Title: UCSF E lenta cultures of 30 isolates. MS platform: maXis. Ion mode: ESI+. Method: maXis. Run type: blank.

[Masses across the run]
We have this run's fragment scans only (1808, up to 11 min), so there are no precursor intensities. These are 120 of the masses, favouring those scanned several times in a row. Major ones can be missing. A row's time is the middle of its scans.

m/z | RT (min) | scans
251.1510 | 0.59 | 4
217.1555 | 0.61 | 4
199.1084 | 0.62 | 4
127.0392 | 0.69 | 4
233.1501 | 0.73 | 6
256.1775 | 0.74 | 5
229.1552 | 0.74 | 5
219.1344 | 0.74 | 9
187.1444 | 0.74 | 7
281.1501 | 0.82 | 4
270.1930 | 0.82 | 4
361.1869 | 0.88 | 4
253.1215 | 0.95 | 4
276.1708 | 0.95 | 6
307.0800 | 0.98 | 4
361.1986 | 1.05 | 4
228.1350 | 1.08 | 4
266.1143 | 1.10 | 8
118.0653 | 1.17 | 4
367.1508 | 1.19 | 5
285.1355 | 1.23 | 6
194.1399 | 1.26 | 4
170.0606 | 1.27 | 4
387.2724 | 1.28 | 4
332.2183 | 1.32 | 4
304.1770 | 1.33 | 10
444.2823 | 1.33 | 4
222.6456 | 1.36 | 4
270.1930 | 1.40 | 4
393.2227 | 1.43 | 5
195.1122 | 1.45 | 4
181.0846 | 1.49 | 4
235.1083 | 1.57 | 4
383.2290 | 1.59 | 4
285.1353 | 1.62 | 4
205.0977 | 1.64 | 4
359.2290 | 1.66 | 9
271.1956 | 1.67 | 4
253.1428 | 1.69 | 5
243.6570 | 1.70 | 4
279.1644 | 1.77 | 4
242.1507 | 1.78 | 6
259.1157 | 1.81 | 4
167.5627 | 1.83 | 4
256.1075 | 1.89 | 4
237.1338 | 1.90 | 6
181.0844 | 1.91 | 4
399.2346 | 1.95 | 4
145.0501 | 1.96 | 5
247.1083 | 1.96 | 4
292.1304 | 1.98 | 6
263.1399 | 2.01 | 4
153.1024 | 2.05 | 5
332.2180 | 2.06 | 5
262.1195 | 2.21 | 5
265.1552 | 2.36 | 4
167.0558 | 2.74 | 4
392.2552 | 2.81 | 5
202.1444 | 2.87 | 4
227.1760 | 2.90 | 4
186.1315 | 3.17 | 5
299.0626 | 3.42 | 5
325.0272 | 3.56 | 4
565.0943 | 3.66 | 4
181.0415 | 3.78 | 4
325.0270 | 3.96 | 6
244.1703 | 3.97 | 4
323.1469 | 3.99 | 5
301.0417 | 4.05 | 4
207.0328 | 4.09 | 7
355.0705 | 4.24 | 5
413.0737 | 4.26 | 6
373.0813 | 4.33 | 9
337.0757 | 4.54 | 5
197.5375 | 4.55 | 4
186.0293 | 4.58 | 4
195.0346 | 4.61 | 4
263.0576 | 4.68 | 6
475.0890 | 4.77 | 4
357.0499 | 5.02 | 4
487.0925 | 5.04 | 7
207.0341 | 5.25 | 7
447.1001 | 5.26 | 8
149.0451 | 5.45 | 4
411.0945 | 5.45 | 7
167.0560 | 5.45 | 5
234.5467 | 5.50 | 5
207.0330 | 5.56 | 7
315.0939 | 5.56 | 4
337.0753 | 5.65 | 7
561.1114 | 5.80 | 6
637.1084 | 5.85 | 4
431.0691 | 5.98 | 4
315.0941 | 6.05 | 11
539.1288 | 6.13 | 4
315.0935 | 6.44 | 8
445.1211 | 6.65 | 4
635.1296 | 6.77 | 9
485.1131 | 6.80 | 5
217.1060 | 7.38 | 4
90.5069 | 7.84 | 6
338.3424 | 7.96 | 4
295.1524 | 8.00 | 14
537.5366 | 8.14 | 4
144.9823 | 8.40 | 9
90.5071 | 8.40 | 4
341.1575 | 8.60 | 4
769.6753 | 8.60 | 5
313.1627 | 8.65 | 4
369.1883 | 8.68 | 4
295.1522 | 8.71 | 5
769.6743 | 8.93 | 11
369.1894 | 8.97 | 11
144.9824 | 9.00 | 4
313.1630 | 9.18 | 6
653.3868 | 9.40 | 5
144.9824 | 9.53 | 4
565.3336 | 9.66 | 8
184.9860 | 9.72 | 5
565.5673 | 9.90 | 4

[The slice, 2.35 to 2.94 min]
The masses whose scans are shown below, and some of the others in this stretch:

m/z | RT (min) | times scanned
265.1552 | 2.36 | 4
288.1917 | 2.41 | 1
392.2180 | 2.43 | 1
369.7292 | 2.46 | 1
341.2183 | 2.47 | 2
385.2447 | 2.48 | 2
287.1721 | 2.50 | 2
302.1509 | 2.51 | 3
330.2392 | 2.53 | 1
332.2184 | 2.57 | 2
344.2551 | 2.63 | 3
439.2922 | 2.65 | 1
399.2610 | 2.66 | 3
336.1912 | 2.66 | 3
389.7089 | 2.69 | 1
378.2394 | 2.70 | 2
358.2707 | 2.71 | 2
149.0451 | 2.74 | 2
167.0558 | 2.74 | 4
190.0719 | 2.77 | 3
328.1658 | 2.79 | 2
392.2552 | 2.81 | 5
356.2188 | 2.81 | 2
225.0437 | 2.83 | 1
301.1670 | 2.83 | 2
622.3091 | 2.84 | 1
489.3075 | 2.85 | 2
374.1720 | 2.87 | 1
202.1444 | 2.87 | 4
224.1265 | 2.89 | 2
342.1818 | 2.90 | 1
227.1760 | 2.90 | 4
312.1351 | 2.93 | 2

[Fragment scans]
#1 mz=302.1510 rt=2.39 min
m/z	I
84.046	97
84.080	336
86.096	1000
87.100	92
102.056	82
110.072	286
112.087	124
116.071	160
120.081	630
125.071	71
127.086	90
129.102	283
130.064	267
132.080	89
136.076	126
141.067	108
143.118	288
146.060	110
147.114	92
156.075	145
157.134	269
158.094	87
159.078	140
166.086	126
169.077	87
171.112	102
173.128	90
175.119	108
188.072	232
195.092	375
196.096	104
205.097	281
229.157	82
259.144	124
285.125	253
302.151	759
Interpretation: C16H20N3O3+; most likely C16H19N3O3 as [M+H]+. No structure assigned. (p = 0.77). Likely class: Carboxylic acids and derivatives.
Candidates for C16H19N3O3 [M+H]+, with the chance of each: prolyltryptophan, O=C(O)C(Cc1c[nH]c2ccccc12)NC(=O)C1CCCN1, p=47%; other, p=53%
Fragment ions: 84.046 = C4H6NO+; 84.080 = C5H10N+; 86.096 = C5H12N+; 102.056 = C4H8NO2+; 110.072 = C5H8N3+ (loss of C11H12O3); 112.087 = C5H10N3+ (loss of C11H10O3); 116.071 = C5H10NO2+ (loss of C11H10N2O); 120.081 = C8H10N+ (loss of C8H10N2O3); 125.071 = C6H9N2O+ (loss of C10H11NO2); 127.086 = C6H11N2O+ (loss of C10H9NO2); 129.102 = C6H13N2O+ (loss of C10H7NO2); 136.076 = C8H10NO+ (loss of C8H10N2O2); 141.067 = C6H9N2O2+ (loss of C10H11NO); 143.118 = C7H15N2O+ (loss of C9H5NO2); 146.060 = C9H8NO+ (loss of C7H12N2O2); 147.114 = C6H15N2O2+ (loss of C10H5NO); 166.086 = C9H12NO2+ (loss of C7H8N2O); 169.077 = C11H9N2+ (loss of C5H11NO3); 171.112 = C8H15N2O2+ (loss of C8H5NO); 188.072 = C11H10NO2+ (loss of C5H10N2O); 195.092 = C13H11N2+ (loss of C3H9NO3); 205.097 = C11H13N2O2+ (loss of C5H7NO); 259.144 = C15H19N2O2+ (loss of HNCO); 285.125 = C16H17N2O3+ (loss of NH3); 302.151 = C16H20N3O3+ (precursor)

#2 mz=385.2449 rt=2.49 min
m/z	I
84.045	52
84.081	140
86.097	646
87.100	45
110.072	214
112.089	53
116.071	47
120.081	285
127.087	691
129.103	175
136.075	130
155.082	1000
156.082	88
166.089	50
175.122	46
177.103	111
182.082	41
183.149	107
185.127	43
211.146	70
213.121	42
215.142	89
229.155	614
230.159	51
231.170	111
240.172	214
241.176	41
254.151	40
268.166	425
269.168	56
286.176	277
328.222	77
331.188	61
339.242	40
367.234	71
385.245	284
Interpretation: C18H33N4O5+; most likely C18H32N4O5 as [M+H]+. No structure assigned. (p = 0.96). Likely class: Polypeptides.
Fragment ions: 84.045 = C4H6NO+; 84.081 = C5H10N+; 86.097 = C5H12N+; 110.072 = C5H8N3+; 116.071 = C5H10NO2+; 120.081 = C8H10N+; 127.087 = C6H11N2O+; 129.103 = C6H13N2O+; 136.075 = C8H10NO+; 155.082 = C7H11N2O2+; 175.122 = C11H15N2+; 177.103 = C10H13N2O+; 182.082 = C9H12NO3+; 183.149 = C10H19N2O+; 211.146 = C11H19N2O2+ (loss of C7H14N2O3); 229.155 = C11H21N2O3+ (loss of C7H12N2O2); 231.170 = C11H23N2O3+ (loss of C7H10N2O2); 240.172 = C12H22N3O2+ (loss of C6H11NO3); 254.151 = C12H20N3O3+ (loss of C6H13NO2); 268.166 = C13H22N3O3+ (loss of C5H11NO2); 286.176 = C13H24N3O4+ (loss of C5H9NO); 328.222 = C16H30N3O4+ (loss of C2H3NO); 367.234 = C18H31N4O4+ (loss of H2O); 385.245 = C18H33N4O5+ (precursor)

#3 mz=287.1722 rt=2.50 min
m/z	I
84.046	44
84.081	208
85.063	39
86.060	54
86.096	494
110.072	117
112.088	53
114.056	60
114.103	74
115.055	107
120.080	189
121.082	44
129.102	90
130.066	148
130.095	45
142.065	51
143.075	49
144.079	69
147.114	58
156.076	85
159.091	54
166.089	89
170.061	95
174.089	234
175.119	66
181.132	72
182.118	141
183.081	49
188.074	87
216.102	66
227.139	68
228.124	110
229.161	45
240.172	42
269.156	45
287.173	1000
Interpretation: C12H23N4O4+; most likely C12H22N4O4 as [M+H]+. No structure assigned. (p = 0.94). Likely class: Carboxylic acids and derivatives.
Fragment ions: 84.081 = C5H10N+; 86.060 = C4H8NO+; 86.096 = C5H12N+; 110.072 = C5H8N3+ (loss of C7H15NO4); 114.056 = C5H8NO2+ (loss of C7H15N3O2); 114.103 = C5H12N3+ (loss of C7H11NO4); 115.055 = C9H7+; 120.080 = C8H10N+ (loss of C4H13N3O4); 129.102 = C6H13N2O+ (loss of C6H10N2O3); 130.066 = C9H8N+; 142.065 = C10H8N+; 156.076 = C6H10N3O2+ (loss of C6H13NO2); 159.091 = C10H11N2+; 175.119 = C6H15N4O2+ (loss of C6H8O2); 182.118 = C10H16NO2+ (loss of C2H7N3O2); 227.139 = C11H19N2O3+ (loss of CH4N2O); 228.124 = C11H18NO4+ (loss of CH5N3); 287.173 = C12H23N4O4+ (precursor)

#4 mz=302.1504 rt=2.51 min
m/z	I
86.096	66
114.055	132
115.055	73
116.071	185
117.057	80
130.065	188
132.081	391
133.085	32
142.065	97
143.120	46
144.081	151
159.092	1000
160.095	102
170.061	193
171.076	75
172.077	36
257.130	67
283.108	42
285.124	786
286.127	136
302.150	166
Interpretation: Formula C16H19N3O3, ion [M+H]+. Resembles trp-pro (NC(Cc1c[nH]c2ccccc12)C(=O)N1CCCC1C(=O)O) but not peak for peak; possibly an isomer. Belongs to Organic acids and derivatives / Carboxylic acids and derivatives.
Fragment ions: 132.081 = C9H10N+ (loss of C7H10N2O3); 144.081 = C10H10N+ (loss of C6H10N2O3); 159.092 = C10H11N2+ (loss of C6H9NO3); 170.061 = C11H8NO+ (loss of C5H12N2O2); 257.130 = C15H17N2O2+ (loss of CH3NO); 285.124 = C16H17N2O3+ (loss of NH3); 302.150 = C16H20N3O3+ (precursor)

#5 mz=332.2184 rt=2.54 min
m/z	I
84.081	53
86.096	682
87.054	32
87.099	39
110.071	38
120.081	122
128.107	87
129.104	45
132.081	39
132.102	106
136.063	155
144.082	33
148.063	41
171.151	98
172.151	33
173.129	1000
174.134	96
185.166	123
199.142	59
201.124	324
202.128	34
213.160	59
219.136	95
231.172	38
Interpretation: C15H30N3O5+; most likely C15H29N3O5 as [M+H]+. No structure assigned. (p = 0.99).
Fragment ions: 84.081 = C5H10N+; 86.096 = C5H12N+; 120.081 = C8H10N+; 128.107 = C7H14NO+; 132.102 = C6H14NO2+; 136.063 = C7H8N2O+•; 173.129 = C8H17N2O2+ (loss of C7H13NO3); 185.166 = C10H21N2O+ (loss of C5H9NO4); 201.124 = C9H17N2O3+ (loss of C6H13NO2); 213.160 = C11H21N2O2+ (loss of C4H9NO3)

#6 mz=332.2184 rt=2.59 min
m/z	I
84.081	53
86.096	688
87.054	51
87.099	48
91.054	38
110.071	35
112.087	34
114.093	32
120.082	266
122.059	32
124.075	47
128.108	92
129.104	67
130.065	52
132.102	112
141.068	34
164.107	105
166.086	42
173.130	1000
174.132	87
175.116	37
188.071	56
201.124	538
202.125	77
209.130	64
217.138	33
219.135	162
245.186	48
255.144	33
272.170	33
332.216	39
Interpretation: C15H30N3O5+; most likely C15H29N3O5 as [M+H]+. No structure assigned. (p = 0.97).
Fragment ions: 84.081 = C5H10N+; 86.096 = C5H12N+; 87.054 = C3H7N2O+; 120.082 = C8H10N+; 128.108 = C7H14NO+; 130.065 = C9H8N+; 132.102 = C6H14NO2+; 164.107 = C10H14NO+; 166.086 = C9H12NO2+; 173.130 = C8H17N2O2+ (loss of C7H13NO3); 201.124 = C9H17N2O3+ (loss of C6H13NO2); 219.135 = C9H19N2O4+ (loss of C6H11NO); 245.186 = C12H25N2O3+ (loss of C3H5NO2); 332.216 = C15H30N3O5+ (precursor)

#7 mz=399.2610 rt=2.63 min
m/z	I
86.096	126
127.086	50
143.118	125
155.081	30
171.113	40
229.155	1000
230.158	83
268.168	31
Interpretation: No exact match. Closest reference: diprotin A, CCC(C)C(N)C(=O)N1CCCC1C(=O)NC(C(=O)O)C(C)CC ([M+H]+ 342.2387), shifted by +57.0215 (+C2H3NO). That gives C19H34N4O5 ([M+H]+). The link is tentative.
Fragment ions: 86.096 = C5H12N+; 127.086 = C6H11N2O+; 143.118 = C7H15N2O+; 229.155 = C11H21N2O3+ (loss of C8H14N2O2)

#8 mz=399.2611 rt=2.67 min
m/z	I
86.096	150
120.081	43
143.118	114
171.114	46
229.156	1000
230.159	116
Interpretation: C19H35N4O5+; most likely C19H34N4O5 as [M+H]+. No structure assigned. (p = 0.99). Likely class: Polypeptides.
Fragment ions: 86.096 = C5H12N+; 120.081 = C8H10N+; 143.118 = C7H15N2O+; 171.114 = C8H15N2O2+; 229.156 = C11H21N2O3+ (loss of C8H14N2O2)

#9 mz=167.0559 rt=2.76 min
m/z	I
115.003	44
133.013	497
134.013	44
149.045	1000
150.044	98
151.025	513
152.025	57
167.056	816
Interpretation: Composition C6H15OS2+; not identified further. This ion alone may not settle the call. (p = 0.91).
Fragment ions: 133.013 = C5H9S2+; 149.045 = C6H13S2+ (loss of H2O); 151.025 = C5H11OS2+ (loss of CH4); 167.056 = C6H15OS2+ (precursor)

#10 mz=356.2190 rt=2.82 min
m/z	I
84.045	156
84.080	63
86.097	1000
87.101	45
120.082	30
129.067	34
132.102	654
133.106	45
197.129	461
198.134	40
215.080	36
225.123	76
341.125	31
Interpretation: Composition C17H30N3O5+; not identified further. (p = 1.00).
Fragment ions: 84.045 = C4H6NO+; 84.080 = C5H10N+; 86.097 = C5H12N+; 132.102 = C6H14NO2+; 197.129 = C10H17N2O2+ (loss of C7H13NO3); 225.123 = C11H17N2O3+ (loss of C6H13NO2)

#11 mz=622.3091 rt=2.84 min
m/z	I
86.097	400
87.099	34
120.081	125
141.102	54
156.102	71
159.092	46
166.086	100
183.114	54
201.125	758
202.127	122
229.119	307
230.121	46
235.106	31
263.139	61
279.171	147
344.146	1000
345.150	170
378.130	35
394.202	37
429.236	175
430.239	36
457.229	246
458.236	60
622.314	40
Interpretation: C29H44N5O10+; most likely C29H43N5O10 as [M+H]+. No structure assigned. (p = 1.00).
Fragment ions: 86.097 = C5H12N+; 120.081 = C8H10N+; 141.102 = C7H13N2O+; 156.102 = C8H14NO2+; 159.092 = C10H11N2+; 166.086 = C9H12NO2+; 183.114 = C9H15N2O2+; 201.125 = C9H17N2O3+; 229.119 = C10H17N2O4+; 263.139 = C14H19N2O3+; 279.171 = C15H23N2O3+; 344.146 = C14H22N3O7+; 429.236 = C19H33N4O7+ (loss of C10H11NO3); 457.229 = C20H33N4O8+ (loss of C9H11NO2); 622.314 = C29H44N5O10+ (precursor)

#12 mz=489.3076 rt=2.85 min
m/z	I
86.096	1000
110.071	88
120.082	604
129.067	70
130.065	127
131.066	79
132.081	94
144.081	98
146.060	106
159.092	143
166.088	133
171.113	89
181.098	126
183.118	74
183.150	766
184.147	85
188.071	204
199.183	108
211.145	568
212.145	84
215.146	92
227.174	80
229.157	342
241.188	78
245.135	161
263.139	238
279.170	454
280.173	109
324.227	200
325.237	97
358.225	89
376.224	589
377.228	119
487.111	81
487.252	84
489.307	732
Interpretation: C26H41N4O5+; most likely C26H40N4O5 as [M+H]+. No structure assigned. (p = 0.91). Likely class: Polypeptides.
Fragment ions: 86.096 = C5H12N+; 110.071 = C5H8N3+; 120.082 = C8H10N+; 130.065 = C9H8N+; 132.081 = C9H10N+; 144.081 = C10H10N+; 146.060 = C9H8NO+; 159.092 = C10H11N2+; 171.113 = C8H15N2O2+; 181.098 = C9H13N2O2+; 183.118 = C14H15+; 183.150 = C10H19N2O+; 188.071 = C11H10NO2+; 211.145 = C11H19N2O2+; 212.145 = C15H18N+; 229.157 = C14H19N3+•; 245.135 = C19H17+; 263.139 = C14H19N2O3+; 279.170 = C15H23N2O3+; 324.227 = C17H30N3O3+ (loss of C9H11NO2); 325.237 = C19H33O4+ (loss of C7H8N4O); 376.224 = C20H30N3O4+ (loss of C6H11NO); 489.307 = C26H41N4O5+ (precursor)

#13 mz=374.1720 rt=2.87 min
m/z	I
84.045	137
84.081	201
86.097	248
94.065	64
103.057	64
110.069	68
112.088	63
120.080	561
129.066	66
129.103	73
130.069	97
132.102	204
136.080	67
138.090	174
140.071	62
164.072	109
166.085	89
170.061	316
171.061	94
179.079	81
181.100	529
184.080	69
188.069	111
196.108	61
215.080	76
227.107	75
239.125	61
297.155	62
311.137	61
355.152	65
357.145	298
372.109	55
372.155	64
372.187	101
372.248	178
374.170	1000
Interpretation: C19H24N3O5+; most likely C19H23N3O5 as [M+H]+. No structure assigned. (p = 0.81). Likely class: Carboxylic acids and derivatives.
Fragment ions: 84.045 = C4H6NO+; 84.081 = C5H10N+; 86.097 = C5H12N+; 94.065 = C6H8N+; 112.088 = C5H10N3+; 120.080 = C8H10N+; 129.066 = C5H9N2O2+; 129.103 = C6H13N2O+; 132.102 = C6H14NO2+; 140.071 = C7H10NO2+; 170.061 = C11H8NO+; 196.108 = C9H14N3O2+ (loss of C10H10O3); 215.080 = C9H13NO5+•; 227.107 = C15H15O2+ (loss of C4H9N3O3); 355.152 = C19H21N3O4+•; 357.145 = C19H21N2O5+ (loss of NH3); 374.170 = C19H24N3O5+ (precursor)

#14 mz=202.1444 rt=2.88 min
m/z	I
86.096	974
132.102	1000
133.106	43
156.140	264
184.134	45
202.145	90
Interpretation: C10H20NO3+; most likely C10H19NO3 as [M+H]+. No structure assigned. (p = 0.99). Likely class: Carboxylic acids and derivatives.
Fragment ions: 86.096 = C5H12N+ (loss of C5H8O3); 132.102 = C6H14NO2+ (loss of C4H6O); 184.134 = C10H18NO2+ (loss of H2O); 202.145 = C10H20NO3+ (precursor)

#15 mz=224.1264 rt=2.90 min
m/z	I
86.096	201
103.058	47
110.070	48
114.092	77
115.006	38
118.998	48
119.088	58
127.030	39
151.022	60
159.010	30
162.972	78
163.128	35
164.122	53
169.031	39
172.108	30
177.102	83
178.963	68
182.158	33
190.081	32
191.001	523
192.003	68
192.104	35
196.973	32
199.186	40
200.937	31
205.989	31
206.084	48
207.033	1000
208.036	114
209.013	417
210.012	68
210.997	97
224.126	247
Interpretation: Elutes with scan 14, and together they fit one molecule, C10H19NO3, as [M+H]+ there and [M+Na]+ here. That would make the ion C10H19NNaO3+.

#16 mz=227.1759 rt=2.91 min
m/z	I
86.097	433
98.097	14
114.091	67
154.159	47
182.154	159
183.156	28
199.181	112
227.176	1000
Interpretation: C12H23N2O2+; most likely C12H22N2O2 as [M+H]+. No structure assigned. (p = 0.97). Likely class: Carboxylic acids and derivatives.
Candidates for C12H22N2O2 [M+H]+, with the chance of each: Cyclo(L-leucyl-leucyl), CC(C)CC1NC(=O)C(CC(C)C)NC1=O, p=51%; Cyclo-(Leu-Ile), CCC(C)C1N=C(O)C(CC(C)C)N=C1O, p=4%; other, p=45%
Fragment ions: 86.097 = C5H12N+ (loss of C7H11NO2); 114.091 = C6H12NO+ (loss of C6H11NO); 154.159 = C10H20N+ (loss of C2H3NO2); 182.154 = C11H20NO+ (loss of CH3NO); 199.181 = C11H23N2O+ (loss of CO); 227.176 = C12H23N2O2+ (precursor)

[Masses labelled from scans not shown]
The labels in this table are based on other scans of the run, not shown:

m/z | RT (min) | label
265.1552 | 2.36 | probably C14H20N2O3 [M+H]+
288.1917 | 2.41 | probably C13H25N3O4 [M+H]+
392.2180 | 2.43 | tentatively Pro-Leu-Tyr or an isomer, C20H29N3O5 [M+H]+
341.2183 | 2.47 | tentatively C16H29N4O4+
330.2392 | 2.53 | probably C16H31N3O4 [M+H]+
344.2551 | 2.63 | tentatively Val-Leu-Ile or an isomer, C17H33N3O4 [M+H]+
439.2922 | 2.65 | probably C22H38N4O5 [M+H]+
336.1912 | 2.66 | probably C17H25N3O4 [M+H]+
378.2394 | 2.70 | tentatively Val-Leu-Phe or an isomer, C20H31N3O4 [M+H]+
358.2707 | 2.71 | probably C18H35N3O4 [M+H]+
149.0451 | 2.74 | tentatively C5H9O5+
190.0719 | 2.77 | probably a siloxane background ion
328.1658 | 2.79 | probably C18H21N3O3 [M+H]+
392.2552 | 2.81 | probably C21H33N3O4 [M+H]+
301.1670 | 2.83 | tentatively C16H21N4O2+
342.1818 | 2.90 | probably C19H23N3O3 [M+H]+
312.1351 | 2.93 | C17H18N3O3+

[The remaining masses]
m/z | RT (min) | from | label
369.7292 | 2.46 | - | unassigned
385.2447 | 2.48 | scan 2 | probably C18H32N4O5 [M+H]+
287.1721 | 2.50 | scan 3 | probably C12H22N4O4 [M+H]+
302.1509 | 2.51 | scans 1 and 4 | tentatively trp-pro or an isomer, C16H19N3O3 [M+H]+
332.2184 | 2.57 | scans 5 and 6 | probably C15H29N3O5 [M+H]+
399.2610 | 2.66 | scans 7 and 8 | probably C19H34N4O5 [M+H]+
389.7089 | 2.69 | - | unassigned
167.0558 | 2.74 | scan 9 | probably C6H15OS2+
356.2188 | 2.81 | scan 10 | C17H30N3O5+
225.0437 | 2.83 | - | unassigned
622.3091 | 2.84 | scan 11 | probably C29H43N5O10 [M+H]+
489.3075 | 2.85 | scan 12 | probably C26H40N4O5 [M+H]+
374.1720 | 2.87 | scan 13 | probably C19H23N3O5 [M+H]+
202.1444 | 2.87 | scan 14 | probably C10H19NO3 [M+H]+
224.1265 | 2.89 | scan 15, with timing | probably [M+Na]+ of the molecule that gives 202.1444 (C10H19NO3)
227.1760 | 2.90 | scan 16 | probably C12H22N2O2 [M+H]+

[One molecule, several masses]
- At 2.87 min, 2 masses probably come from one molecule, C10H19NO3: 202.1444 [M+H]+ and 224.1265 [M+Na]+.